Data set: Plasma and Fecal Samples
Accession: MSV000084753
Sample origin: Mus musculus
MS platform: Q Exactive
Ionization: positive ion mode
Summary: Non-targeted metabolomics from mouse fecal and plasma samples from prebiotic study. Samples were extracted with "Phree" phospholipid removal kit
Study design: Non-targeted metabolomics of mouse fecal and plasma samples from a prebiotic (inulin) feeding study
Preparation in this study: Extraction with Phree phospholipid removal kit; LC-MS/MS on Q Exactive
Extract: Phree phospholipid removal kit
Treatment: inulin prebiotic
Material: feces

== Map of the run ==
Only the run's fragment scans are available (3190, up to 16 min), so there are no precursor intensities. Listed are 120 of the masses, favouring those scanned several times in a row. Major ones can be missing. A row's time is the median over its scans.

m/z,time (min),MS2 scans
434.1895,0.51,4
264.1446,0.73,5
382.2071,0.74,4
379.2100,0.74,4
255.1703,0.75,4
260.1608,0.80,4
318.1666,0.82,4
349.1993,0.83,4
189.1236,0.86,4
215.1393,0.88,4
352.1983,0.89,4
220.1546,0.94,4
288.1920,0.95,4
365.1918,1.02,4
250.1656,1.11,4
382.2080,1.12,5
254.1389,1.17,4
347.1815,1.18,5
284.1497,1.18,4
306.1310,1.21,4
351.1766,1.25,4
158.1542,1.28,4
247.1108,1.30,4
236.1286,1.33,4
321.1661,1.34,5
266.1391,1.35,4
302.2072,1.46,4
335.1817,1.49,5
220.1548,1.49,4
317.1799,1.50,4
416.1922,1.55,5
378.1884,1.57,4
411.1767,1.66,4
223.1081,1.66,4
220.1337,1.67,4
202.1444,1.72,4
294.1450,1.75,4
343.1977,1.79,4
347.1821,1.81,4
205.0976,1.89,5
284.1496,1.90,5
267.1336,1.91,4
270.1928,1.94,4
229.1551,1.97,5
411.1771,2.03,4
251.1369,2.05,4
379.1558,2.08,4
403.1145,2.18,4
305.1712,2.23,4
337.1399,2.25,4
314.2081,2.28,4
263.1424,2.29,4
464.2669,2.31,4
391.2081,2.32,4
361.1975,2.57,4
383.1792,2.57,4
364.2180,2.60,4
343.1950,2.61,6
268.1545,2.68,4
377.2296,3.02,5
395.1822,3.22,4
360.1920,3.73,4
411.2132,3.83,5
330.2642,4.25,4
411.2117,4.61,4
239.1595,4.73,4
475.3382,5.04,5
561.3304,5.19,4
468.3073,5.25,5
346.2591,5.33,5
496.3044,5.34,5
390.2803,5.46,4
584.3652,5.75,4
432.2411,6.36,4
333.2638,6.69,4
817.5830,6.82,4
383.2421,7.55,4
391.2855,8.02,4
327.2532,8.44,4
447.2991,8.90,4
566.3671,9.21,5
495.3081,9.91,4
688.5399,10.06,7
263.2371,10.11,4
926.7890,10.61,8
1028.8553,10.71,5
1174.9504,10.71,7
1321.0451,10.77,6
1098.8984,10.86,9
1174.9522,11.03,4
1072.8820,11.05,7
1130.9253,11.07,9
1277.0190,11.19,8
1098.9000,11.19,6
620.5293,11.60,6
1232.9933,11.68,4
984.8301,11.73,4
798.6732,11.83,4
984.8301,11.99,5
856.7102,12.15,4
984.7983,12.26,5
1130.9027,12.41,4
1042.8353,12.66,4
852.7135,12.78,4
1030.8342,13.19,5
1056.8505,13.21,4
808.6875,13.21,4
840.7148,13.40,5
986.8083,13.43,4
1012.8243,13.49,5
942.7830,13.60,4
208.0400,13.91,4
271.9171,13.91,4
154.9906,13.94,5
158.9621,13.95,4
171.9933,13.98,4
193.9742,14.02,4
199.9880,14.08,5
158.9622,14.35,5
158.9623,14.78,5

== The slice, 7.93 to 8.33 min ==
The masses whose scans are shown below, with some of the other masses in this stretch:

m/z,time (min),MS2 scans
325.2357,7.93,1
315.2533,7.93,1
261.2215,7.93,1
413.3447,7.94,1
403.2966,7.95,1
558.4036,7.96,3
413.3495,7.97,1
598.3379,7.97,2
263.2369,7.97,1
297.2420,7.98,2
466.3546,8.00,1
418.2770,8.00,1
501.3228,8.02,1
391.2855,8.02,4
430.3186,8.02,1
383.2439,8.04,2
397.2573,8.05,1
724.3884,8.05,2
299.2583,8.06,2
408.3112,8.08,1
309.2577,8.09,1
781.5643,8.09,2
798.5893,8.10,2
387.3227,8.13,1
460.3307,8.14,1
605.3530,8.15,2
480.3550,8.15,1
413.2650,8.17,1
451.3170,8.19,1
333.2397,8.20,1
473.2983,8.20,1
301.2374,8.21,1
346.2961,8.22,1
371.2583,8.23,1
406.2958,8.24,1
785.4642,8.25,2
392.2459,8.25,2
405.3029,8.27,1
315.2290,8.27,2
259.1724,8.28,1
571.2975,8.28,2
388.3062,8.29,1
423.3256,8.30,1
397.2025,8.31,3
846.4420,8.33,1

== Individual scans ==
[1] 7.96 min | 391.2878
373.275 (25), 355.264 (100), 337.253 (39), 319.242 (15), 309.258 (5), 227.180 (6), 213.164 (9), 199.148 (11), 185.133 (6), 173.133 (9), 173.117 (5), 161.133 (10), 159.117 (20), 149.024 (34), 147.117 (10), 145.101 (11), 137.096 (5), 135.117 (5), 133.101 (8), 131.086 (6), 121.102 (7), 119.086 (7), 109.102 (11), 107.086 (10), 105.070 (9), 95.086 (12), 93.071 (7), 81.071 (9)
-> Low-mass fragments fit 173.133 C13H17+, 161.133 C12H17+, 159.117 C12H15+, 147.117 C11H15+, 145.101 C11H13+, 135.117 C10H15+, 133.101 C10H13+, 131.086 C10H11+, 121.102 C9H13+, 119.086 C9H11+, 109.102 C8H13+, 107.086 C8H11+, 105.070 C8H9+, 95.086 C7H11+, 93.071 C7H9+, 81.071 C6H9+. No formula scored well. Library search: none.

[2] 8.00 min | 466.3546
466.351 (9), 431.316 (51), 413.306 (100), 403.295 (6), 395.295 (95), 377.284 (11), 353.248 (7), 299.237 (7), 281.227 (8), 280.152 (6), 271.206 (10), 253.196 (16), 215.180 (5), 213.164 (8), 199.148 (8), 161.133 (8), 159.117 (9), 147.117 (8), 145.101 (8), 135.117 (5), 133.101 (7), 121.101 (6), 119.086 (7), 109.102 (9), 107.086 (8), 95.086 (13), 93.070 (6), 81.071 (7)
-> Ion formula C27H48NO5+; adduct and structure open. Likely class: Steroids and steroid derivatives.
Fragment ions:
  m/z 466.351 C27H48NO5+ (precursor)
  m/z 431.316 C27H43O4+
  m/z 413.306 C27H41O3+
  m/z 395.295 C27H39O2+
  m/z 377.284 C27H37O+
  m/z 353.248 C24H33O2+
  m/z 253.196 C19H25+
  m/z 215.180 C16H23+
  m/z 213.164 C16H21+
  m/z 199.148 C15H19+
  m/z 161.133 C12H17+
  m/z 159.117 C12H15+
  m/z 147.117 C11H15+
  m/z 145.101 C11H13+
  m/z 135.117 C10H15+
  m/z 133.101 C10H13+
  m/z 121.101 C9H13+
  m/z 119.086 C9H11+
  m/z 109.102 C8H13+
  m/z 107.086 C8H11+
  m/z 95.086 C7H11+
  m/z 93.070 C7H9+
  m/z 81.071 C6H9+

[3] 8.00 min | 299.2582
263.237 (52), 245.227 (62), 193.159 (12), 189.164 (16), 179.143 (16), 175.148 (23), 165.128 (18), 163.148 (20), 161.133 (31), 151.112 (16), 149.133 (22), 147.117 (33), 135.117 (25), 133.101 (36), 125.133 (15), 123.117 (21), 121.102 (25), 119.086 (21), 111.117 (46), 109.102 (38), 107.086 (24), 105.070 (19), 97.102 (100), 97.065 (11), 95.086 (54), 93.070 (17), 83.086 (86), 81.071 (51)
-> C18H35O3+; most likely C18H34O3 as [M+H]+. No structure assigned.
Chance of each structure for C18H34O3 [M+H]+:
  FA 18:1+1O, CCCCCCCCC1OC1CCCCCCCC(=O)O: 15%
  10-Oxooctadecanoic acid, CCCCCCCCC(=O)CCCCCCCCC(=O)O: 5%
  12-Oxooctadecanoic acid, CCCCCCC(=O)CCCCCCCCCCC(=O)O: 4%
  other: 76%
Fragment ions:
  m/z 263.237 C18H31O+
  m/z 245.227 C18H29+
  m/z 163.148 C12H19+
  m/z 161.133 C12H17+
  m/z 151.112 C10H15O+
  m/z 149.133 C11H17+
  m/z 147.117 C11H15+
  m/z 135.117 C10H15+
  m/z 133.101 C10H13+
  m/z 125.133 C9H17+
  m/z 123.117 C9H15+
  m/z 121.102 C9H13+
  m/z 119.086 C9H11+
  m/z 111.117 C8H15+
  m/z 109.102 C8H13+
  m/z 107.086 C8H11+
  m/z 105.070 C8H9+
  m/z 97.102 C7H13+
  m/z 97.065 C6H9O+
  m/z 95.086 C7H11+
  m/z 93.070 C7H9+
  m/z 83.086 C6H11+
  m/z 81.071 C6H9+

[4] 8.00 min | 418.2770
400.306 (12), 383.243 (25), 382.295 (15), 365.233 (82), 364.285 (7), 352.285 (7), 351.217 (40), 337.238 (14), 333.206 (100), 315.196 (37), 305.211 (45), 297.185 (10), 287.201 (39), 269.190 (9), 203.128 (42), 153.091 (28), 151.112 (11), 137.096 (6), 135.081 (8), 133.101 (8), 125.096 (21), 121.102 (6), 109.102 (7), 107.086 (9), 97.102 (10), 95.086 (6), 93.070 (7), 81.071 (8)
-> Low-mass fragments fit 135.081 C9H11O+, 133.101 C10H13+, 125.096 C8H13O+, 121.102 C9H13+, 109.102 C8H13+, 107.086 C8H11+, 97.102 C7H13+, 95.086 C7H11+, 93.070 C7H9+, 81.071 C6H9+. No formula scored well. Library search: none.

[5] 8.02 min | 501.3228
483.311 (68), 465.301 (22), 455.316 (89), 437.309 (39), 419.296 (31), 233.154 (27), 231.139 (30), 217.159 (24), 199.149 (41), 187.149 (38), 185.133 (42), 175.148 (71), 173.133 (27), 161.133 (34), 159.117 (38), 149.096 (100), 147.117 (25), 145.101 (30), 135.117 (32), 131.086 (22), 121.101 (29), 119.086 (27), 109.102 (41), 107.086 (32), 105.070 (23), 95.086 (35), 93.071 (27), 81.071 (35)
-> Neutral losses: H2O to 483.311, 2 H2O to 465.301, CH2O2 + H2O to 437.309. Low-mass fragments fit 173.133 C13H17+, 161.133 C12H17+, 159.117 C12H15+, 149.096 C10H13O+, 147.117 C11H15+, 145.101 C11H13+, 135.117 C10H15+, 131.086 C10H11+, 121.101 C9H13+, 119.086 C9H11+, 109.102 C8H13+, 107.086 C8H11+, 105.070 C8H9+, 95.086 C7H11+, 93.071 C7H9+, 81.071 C6H9+. Formula candidates: C31H41N4O2+ 0.12. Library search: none.

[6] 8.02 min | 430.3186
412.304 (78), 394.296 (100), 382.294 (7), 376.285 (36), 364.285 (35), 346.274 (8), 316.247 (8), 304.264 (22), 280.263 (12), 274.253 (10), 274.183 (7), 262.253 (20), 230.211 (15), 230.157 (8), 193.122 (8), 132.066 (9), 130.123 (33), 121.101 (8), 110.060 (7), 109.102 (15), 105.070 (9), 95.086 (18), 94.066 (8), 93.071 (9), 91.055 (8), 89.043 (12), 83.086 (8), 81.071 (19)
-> Ion formula probably C23H44NO6+.
Fragment ions:
  m/z 394.296 C23H40NO4+
  m/z 382.294 C22H40NO4+
  m/z 376.285 C23H38NO3+
  m/z 364.285 C22H38NO3+
  m/z 346.274 C22H36NO2+
  m/z 304.264 C20H34NO+
  m/z 280.263 C18H34NO+
  m/z 262.253 C18H32N+
  m/z 230.211 C13H28NO2+
  m/z 193.122 C12H17O2+
  m/z 132.066 C5H10NO3+
  m/z 130.123 C7H16NO+
  m/z 121.101 C9H13+
  m/z 110.060 C6H8NO+
  m/z 109.102 C8H13+
  m/z 105.070 C8H9+
  m/z 95.086 C7H11+
  m/z 94.066 C6H8N+
  m/z 93.071 C7H9+
  m/z 91.055 C7H7+
  m/z 83.086 C6H11+
  m/z 81.071 C6H9+

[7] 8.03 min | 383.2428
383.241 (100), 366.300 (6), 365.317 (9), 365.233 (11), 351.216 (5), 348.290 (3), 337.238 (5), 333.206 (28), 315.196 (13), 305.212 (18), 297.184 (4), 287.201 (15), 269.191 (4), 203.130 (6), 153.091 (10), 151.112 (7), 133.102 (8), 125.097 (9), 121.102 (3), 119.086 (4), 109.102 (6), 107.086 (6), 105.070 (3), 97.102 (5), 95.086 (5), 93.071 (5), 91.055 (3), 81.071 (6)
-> Level 4: C21H35O6+.
Fragment ions:
  m/z 383.241 C21H35O6+ (precursor)
  m/z 365.233 C21H33O5+
  m/z 351.216 C20H31O5+
  m/z 337.238 C20H33O4+
  m/z 333.206 C20H29O4+
  m/z 315.196 C20H27O3+
  m/z 305.212 C19H29O3+
  m/z 297.184 C20H25O2+
  m/z 287.201 C19H27O2+
  m/z 269.191 C19H25O+
  m/z 153.091 C9H13O2+
  m/z 151.112 C10H15O+
  m/z 133.102 C10H13+
  m/z 125.097 C8H13O+
  m/z 121.102 C9H13+
  m/z 119.086 C9H11+
  m/z 109.102 C8H13+
  m/z 107.086 C8H11+
  m/z 105.070 C8H9+
  m/z 97.102 C7H13+
  m/z 95.086 C7H11+
  m/z 93.071 C7H9+
  m/z 91.055 C7H7+
  m/z 81.071 C6H9+

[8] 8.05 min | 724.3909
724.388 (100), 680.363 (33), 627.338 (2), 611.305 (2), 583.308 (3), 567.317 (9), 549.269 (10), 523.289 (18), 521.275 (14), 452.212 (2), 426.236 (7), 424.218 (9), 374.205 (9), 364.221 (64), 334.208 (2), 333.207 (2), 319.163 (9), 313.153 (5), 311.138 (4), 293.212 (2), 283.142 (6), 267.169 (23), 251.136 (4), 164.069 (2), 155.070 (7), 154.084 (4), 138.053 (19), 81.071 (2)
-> Ion formula probably C36H55N5NaO9+. This ion alone may not settle the call.
Fragment ions:
  m/z 724.388 C36H55N5NaO9+ (precursor)
  m/z 680.363 C34H51N5NaO8+
  m/z 549.269 C28H38N4NaO6+
  m/z 313.153 C16H22N2NaO3+
  m/z 283.142 C15H20N2NaO2+
  m/z 267.169 C12H24N2NaO3+
  m/z 155.070 C8H11O3+
  m/z 154.084 C6H13NNaO2+
  m/z 138.053 C5H9NNaO2+

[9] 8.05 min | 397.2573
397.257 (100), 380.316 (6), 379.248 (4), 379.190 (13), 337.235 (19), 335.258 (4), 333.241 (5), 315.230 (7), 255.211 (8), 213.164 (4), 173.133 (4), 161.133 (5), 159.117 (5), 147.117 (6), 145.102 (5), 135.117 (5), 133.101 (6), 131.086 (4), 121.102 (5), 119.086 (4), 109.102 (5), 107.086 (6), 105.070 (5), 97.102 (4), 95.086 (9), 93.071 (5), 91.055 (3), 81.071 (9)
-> Ion formula probably C20H38NaO6+. This ion alone may not settle the call.
Fragment ions:
  m/z 397.257 C20H38NaO6+ (precursor)
  m/z 379.248 C20H36NaO5+
  m/z 337.235 C18H34NaO4+
  m/z 335.258 C19H36NaO3+
  m/z 333.241 C19H34NaO3+
  m/z 255.211 C19H27+
  m/z 213.164 C16H21+
  m/z 173.133 C13H17+
  m/z 161.133 C12H17+
  m/z 159.117 C12H15+
  m/z 147.117 C11H15+
  m/z 145.102 C11H13+
  m/z 135.117 C10H15+
  m/z 133.101 C10H13+
  m/z 131.086 C10H11+
  m/z 121.102 C9H13+
  m/z 119.086 C9H11+
  m/z 109.102 C8H13+
  m/z 107.086 C8H11+
  m/z 105.070 C8H9+
  m/z 97.102 C7H13+
  m/z 95.086 C7H11+
  m/z 93.071 C7H9+
  m/z 91.055 C7H7+
  m/z 81.071 C6H9+

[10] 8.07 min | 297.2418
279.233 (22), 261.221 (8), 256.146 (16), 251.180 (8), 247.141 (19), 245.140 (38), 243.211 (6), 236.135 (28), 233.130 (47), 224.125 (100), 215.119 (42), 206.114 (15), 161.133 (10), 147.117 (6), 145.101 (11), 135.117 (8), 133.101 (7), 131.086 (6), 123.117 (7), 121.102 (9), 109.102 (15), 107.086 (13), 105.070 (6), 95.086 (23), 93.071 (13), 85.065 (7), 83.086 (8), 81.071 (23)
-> Ion formula C18H33O3+; adduct and structure open. A better scan would help confirm this. Some main peaks are unassigned, so the spectrum may be mixed.

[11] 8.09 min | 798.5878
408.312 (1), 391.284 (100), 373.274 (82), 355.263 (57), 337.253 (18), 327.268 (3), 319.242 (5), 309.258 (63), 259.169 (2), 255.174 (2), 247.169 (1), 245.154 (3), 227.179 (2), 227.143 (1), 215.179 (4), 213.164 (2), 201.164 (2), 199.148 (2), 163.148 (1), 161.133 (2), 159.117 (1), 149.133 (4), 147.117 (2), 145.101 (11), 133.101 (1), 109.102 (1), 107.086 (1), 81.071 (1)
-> Likely 12-Ketolithocholic acid, CC(CCC(=O)O)C1CCC2C3CCC4CC(O)CCC4(C)C3CC(=O)C12C or a close isomer (C24H38O4, [2M+NH4]+). Likely class: Steroids and steroid derivatives. This ion alone may not settle the call.
Fragment ions:
  m/z 391.284 C24H39O4+
  m/z 373.274 C24H37O3+
  m/z 355.263 C24H35O2+
  m/z 337.253 C24H33O+
  m/z 319.242 C24H31+
  m/z 309.258 C23H33+
  m/z 145.101 C11H13+

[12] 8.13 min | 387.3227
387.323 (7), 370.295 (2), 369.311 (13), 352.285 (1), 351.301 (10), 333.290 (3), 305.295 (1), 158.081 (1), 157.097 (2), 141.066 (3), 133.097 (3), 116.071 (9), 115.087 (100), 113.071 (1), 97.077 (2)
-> [M+H]+ of C21H42N2O4; a weak lead is 3-hydroxyhexadecanoyl ornithine, CCCCCCCCCCCCCC(O)CC(=O)NC(CCCN)C(=O)O or something close to it. Likely class: Carboxylic acids and derivatives.
Fragment ions:
  m/z 387.323 C21H43N2O4+ (precursor)
  m/z 369.311 C21H41N2O3+
  m/z 351.301 C21H39N2O2+
  m/z 116.071 C5H10NO2+
  m/z 115.087 C5H11N2O+

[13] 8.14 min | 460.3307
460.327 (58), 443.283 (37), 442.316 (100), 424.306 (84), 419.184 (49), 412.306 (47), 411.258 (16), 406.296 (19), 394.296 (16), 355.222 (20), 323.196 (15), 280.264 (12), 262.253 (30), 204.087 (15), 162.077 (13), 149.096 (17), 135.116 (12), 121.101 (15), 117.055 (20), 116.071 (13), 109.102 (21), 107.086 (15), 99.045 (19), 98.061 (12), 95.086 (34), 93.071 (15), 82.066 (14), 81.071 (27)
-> Low-mass fragments fit 149.096 C10H13O+, 135.116 C10H15+, 121.101 C9H13+, 117.055 C5H9O3+, 116.071 C5H10NO2+, 109.102 C8H13+, 107.086 C8H11+, 99.045 C5H7O2+, 98.061 C5H8NO+, 95.086 C7H11+, 93.071 C7H9+, 82.066 C5H8N+, 81.071 C6H9+. No formula scored well. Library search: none.

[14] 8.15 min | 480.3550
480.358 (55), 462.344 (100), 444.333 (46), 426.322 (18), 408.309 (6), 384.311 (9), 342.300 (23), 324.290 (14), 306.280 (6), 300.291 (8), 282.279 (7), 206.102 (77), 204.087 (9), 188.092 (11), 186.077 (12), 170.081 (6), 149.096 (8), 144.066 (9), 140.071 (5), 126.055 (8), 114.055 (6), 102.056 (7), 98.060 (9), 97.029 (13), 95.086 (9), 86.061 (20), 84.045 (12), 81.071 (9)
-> Neutral losses: H2O to 462.344, 2 H2O to 444.333, 3 H2O to 426.322. Formula candidates: C24H50NO8+ 0.69. Top candidate: [M+H]+ of C24H49NO8. Assuming C24H50NO8+: fragments: 462.344 C24H48NO7+, 444.333 C24H46NO6+, 426.322 C24H44NO5+, 384.311 C22H42NO4+, 342.300 C20H40NO3+, 300.291 C18H38NO2+, 282.279 C18H36NO+, 206.102 C8H16NO5+, 204.087 C8H14NO5+, 188.092 C8H14NO4+, 186.077 C8H12NO4+, 170.081 C8H12NO3+, 149.096 C10H13O+, 144.066 C6H10NO3+, 140.071 C7H10NO2+, 126.055 C6H8NO2+, 114.055 C5H8NO2+, 102.056 C4H8NO2+, 98.060 C5H8NO+, 97.029 C5H5O2+, 95.086 C7H11+, 86.061 C4H8NO+, 84.045 C4H6NO+, 81.071 C6H9+. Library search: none.

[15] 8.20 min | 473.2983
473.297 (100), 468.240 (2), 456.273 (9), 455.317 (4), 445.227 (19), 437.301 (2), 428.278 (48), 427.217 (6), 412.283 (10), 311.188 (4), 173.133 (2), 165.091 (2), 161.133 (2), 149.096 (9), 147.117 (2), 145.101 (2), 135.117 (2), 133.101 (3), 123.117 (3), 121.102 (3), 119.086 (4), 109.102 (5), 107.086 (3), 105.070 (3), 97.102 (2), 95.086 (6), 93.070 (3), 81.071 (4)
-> Ion formula C25H42N2NaO5+; adduct and structure open. This ion alone may not settle the call.
Fragment ions:
  m/z 473.297 C25H42N2NaO5+ (precursor)
  m/z 456.273 C25H39NNaO5+
  m/z 428.278 C24H39NNaO4+
  m/z 412.283 C24H39NNaO3+
  m/z 165.091 C10H13O2+
  m/z 149.096 C10H13O+
  m/z 147.117 C11H15+
  m/z 135.117 C10H15+
  m/z 133.101 C10H13+
  m/z 123.117 C9H15+
  m/z 121.102 C9H13+
  m/z 119.086 C9H11+
  m/z 109.102 C8H13+
  m/z 107.086 C8H11+
  m/z 105.070 C8H9+
  m/z 97.102 C7H13+
  m/z 95.086 C7H11+
  m/z 93.070 C7H9+
  m/z 81.071 C6H9+

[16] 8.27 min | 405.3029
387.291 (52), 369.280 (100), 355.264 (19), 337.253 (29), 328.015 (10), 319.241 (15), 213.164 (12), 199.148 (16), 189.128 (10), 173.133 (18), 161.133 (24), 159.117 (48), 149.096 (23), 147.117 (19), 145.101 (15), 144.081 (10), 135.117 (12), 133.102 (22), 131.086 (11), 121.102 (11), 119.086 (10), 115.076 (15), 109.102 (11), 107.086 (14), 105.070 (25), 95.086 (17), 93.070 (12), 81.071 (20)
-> C25H41O4+; most likely C25H40O4 as [M+H]+. No structure assigned. Likely class: Steroids and steroid derivatives.
Chance of each structure for C25H40O4 [M+H]+:
  COC(=O)CCC(C)C1CCC2C3C(=O)CC4CC(O)CCC4(C)C3CCC12C: 24%
  COC(=O)CCC(C)C1CCC2C3CC(=O)C4CC(O)CCC4(C)C3CCC12C: 8%
  other: 68%
Fragment ions:
  m/z 387.291 C25H39O3+
  m/z 369.280 C25H37O2+
  m/z 355.264 C24H35O2+
  m/z 337.253 C24H33O+
  m/z 319.241 C24H31+
  m/z 213.164 C16H21+
  m/z 199.148 C15H19+
  m/z 189.128 C13H17O+
  m/z 173.133 C13H17+
  m/z 161.133 C12H17+
  m/z 159.117 C12H15+
  m/z 149.096 C10H13O+
  m/z 147.117 C11H15+
  m/z 145.101 C11H13+
  m/z 135.117 C10H15+
  m/z 133.102 C10H13+
  m/z 131.086 C10H11+
  m/z 121.102 C9H13+
  m/z 119.086 C9H11+
  m/z 115.076 C6H11O2+
  m/z 109.102 C8H13+
  m/z 107.086 C8H11+
  m/z 105.070 C8H9+
  m/z 95.086 C7H11+
  m/z 93.070 C7H9+
  m/z 81.071 C6H9+

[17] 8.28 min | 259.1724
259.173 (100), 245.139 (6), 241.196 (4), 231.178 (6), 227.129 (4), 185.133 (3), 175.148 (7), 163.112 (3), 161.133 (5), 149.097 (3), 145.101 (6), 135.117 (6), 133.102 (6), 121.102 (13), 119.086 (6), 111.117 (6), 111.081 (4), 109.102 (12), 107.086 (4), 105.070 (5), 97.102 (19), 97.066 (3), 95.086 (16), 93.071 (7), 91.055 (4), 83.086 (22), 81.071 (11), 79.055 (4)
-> Ion formula C14H27O2S+; adduct and structure open.
Fragment ions:
  m/z 259.173 C14H27O2S+ (precursor)
  m/z 231.178 C13H27OS+
  m/z 175.148 C13H19+
  m/z 163.112 C11H15O+
  m/z 161.133 C12H17+
  m/z 145.101 C11H13+
  m/z 135.117 C10H15+
  m/z 133.102 C10H13+
  m/z 121.102 C9H13+
  m/z 119.086 C9H11+
  m/z 111.117 C8H15+
  m/z 111.081 C7H11O+
  m/z 109.102 C8H13+
  m/z 107.086 C8H11+
  m/z 105.070 C8H9+
  m/z 97.102 C7H13+
  m/z 97.066 C6H9O+
  m/z 95.086 C7H11+
  m/z 93.071 C7H9+
  m/z 91.055 C7H7+
  m/z 83.086 C6H11+
  m/z 81.071 C6H9+
  m/z 79.055 C6H7+

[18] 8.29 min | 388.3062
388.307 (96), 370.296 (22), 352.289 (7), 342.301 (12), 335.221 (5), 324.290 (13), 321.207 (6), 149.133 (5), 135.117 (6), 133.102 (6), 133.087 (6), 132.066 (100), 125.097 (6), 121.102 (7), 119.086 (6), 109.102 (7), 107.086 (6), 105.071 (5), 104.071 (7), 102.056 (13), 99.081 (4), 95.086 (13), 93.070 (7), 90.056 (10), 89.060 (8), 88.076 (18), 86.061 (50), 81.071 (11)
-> C21H42NO5+; most likely C21H41NO5 as [M+H]+. No structure assigned.
Fragment ions:
  m/z 388.307 C21H42NO5+ (precursor)
  m/z 370.296 C21H40NO4+
  m/z 342.301 C20H40NO3+
  m/z 324.290 C20H38NO2+
  m/z 149.133 C11H17+
  m/z 135.117 C10H15+
  m/z 133.102 C10H13+
  m/z 132.066 C5H10NO3+
  m/z 125.097 C8H13O+
  m/z 121.102 C9H13+
  m/z 119.086 C9H11+
  m/z 109.102 C8H13+
  m/z 107.086 C8H11+
  m/z 105.071 C8H9+
  m/z 104.071 C4H10NO2+
  m/z 102.056 C4H8NO2+
  m/z 99.081 C6H11O+
  m/z 95.086 C7H11+
  m/z 93.070 C7H9+
  m/z 90.056 C3H8NO2+
  m/z 88.076 C4H10NO+
  m/z 86.061 C4H8NO+
  m/z 81.071 C6H9+

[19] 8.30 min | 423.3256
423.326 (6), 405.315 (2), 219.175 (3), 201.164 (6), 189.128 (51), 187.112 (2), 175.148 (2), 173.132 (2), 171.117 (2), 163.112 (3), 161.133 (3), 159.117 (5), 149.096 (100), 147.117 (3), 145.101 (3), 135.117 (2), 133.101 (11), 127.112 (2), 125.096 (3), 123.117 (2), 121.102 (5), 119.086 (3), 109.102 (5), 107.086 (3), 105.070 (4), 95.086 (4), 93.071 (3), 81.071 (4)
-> Ion formula C29H43O2+; adduct and structure open. Likely class: Prenol lipids.
Fragment ions:
  m/z 423.326 C29H43O2+ (precursor)
  m/z 201.164 C15H21+
  m/z 189.128 C13H17O+
  m/z 159.117 C12H15+
  m/z 149.096 C10H13O+
  m/z 133.101 C10H13+
  m/z 121.102 C9H13+
  m/z 109.102 C8H13+

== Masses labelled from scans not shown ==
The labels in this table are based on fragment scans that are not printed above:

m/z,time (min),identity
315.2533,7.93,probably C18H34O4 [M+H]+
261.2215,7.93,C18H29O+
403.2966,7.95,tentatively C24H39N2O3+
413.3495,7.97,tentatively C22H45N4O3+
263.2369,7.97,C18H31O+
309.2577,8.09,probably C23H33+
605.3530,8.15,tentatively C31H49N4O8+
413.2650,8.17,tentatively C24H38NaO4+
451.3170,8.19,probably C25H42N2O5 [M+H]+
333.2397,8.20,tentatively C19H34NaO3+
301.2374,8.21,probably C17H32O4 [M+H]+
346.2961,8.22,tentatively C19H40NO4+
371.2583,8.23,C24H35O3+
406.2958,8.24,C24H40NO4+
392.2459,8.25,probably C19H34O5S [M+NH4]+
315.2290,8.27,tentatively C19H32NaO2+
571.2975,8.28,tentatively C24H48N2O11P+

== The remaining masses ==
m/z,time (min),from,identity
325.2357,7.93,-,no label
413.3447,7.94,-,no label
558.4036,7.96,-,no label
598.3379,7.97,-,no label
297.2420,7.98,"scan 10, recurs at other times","probably C18H33O3+ (the spectrum may be mixed) (perhaps background, or a peak's tail)"
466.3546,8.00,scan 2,C27H48NO5+
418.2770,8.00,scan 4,no label
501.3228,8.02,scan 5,no label
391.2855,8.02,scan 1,no label
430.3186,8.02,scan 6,tentatively C23H44NO6+
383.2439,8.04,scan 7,C21H35O6+
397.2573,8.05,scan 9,tentatively C20H38NaO6+
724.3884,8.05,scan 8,tentatively C36H55N5NaO9+
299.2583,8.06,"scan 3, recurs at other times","probably C18H34O3 [M+H]+ (perhaps background, or a peak's tail)"
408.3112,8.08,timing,probably [M+NH4]+ of the molecule that gives 798.5893 (likely 12-Ketolithocholic acid or an isomer)
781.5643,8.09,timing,probably [2M+H]+ of the molecule that gives 798.5893 (likely 12-Ketolithocholic acid or an isomer)
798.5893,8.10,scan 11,"likely 12-Ketolithocholic acid or an isomer, C24H38O4 [2M+NH4]+"
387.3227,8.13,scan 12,"tentatively 3-hydroxyhexadecanoyl ornithine or an isomer, C21H42N2O4 [M+H]+"
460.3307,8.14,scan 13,no label
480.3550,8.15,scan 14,no label
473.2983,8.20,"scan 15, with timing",probably [M+Na]+ of the molecule that gives 451.3170 (C25H42N2O5)
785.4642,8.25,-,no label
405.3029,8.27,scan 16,probably C25H40O4 [M+H]+
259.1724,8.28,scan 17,C14H27O2S+
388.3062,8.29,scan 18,probably C21H41NO5 [M+H]+
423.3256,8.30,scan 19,C29H43O2+
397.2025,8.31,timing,probably [M+Na]+ of the molecule that gives 392.2459 (C19H34O5S)
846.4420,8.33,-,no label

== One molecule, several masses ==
- At 8.10 min, 3 masses probably come from one molecule, likely 12-Ketolithocholic acid or an isomer (C24H38O4): 798.5893 [2M+NH4]+, 408.3112 [M+NH4]+ and 781.5643 [2M+H]+.
- At 8.19 min, 2 masses probably come from one molecule, C25H42N2O5: 451.3170 [M+H]+ and 473.2983 [M+Na]+.
- At 8.25 min, 2 masses probably come from one molecule, C19H34O5S: 392.2459 [M+NH4]+ and 397.2025 [M+Na]+.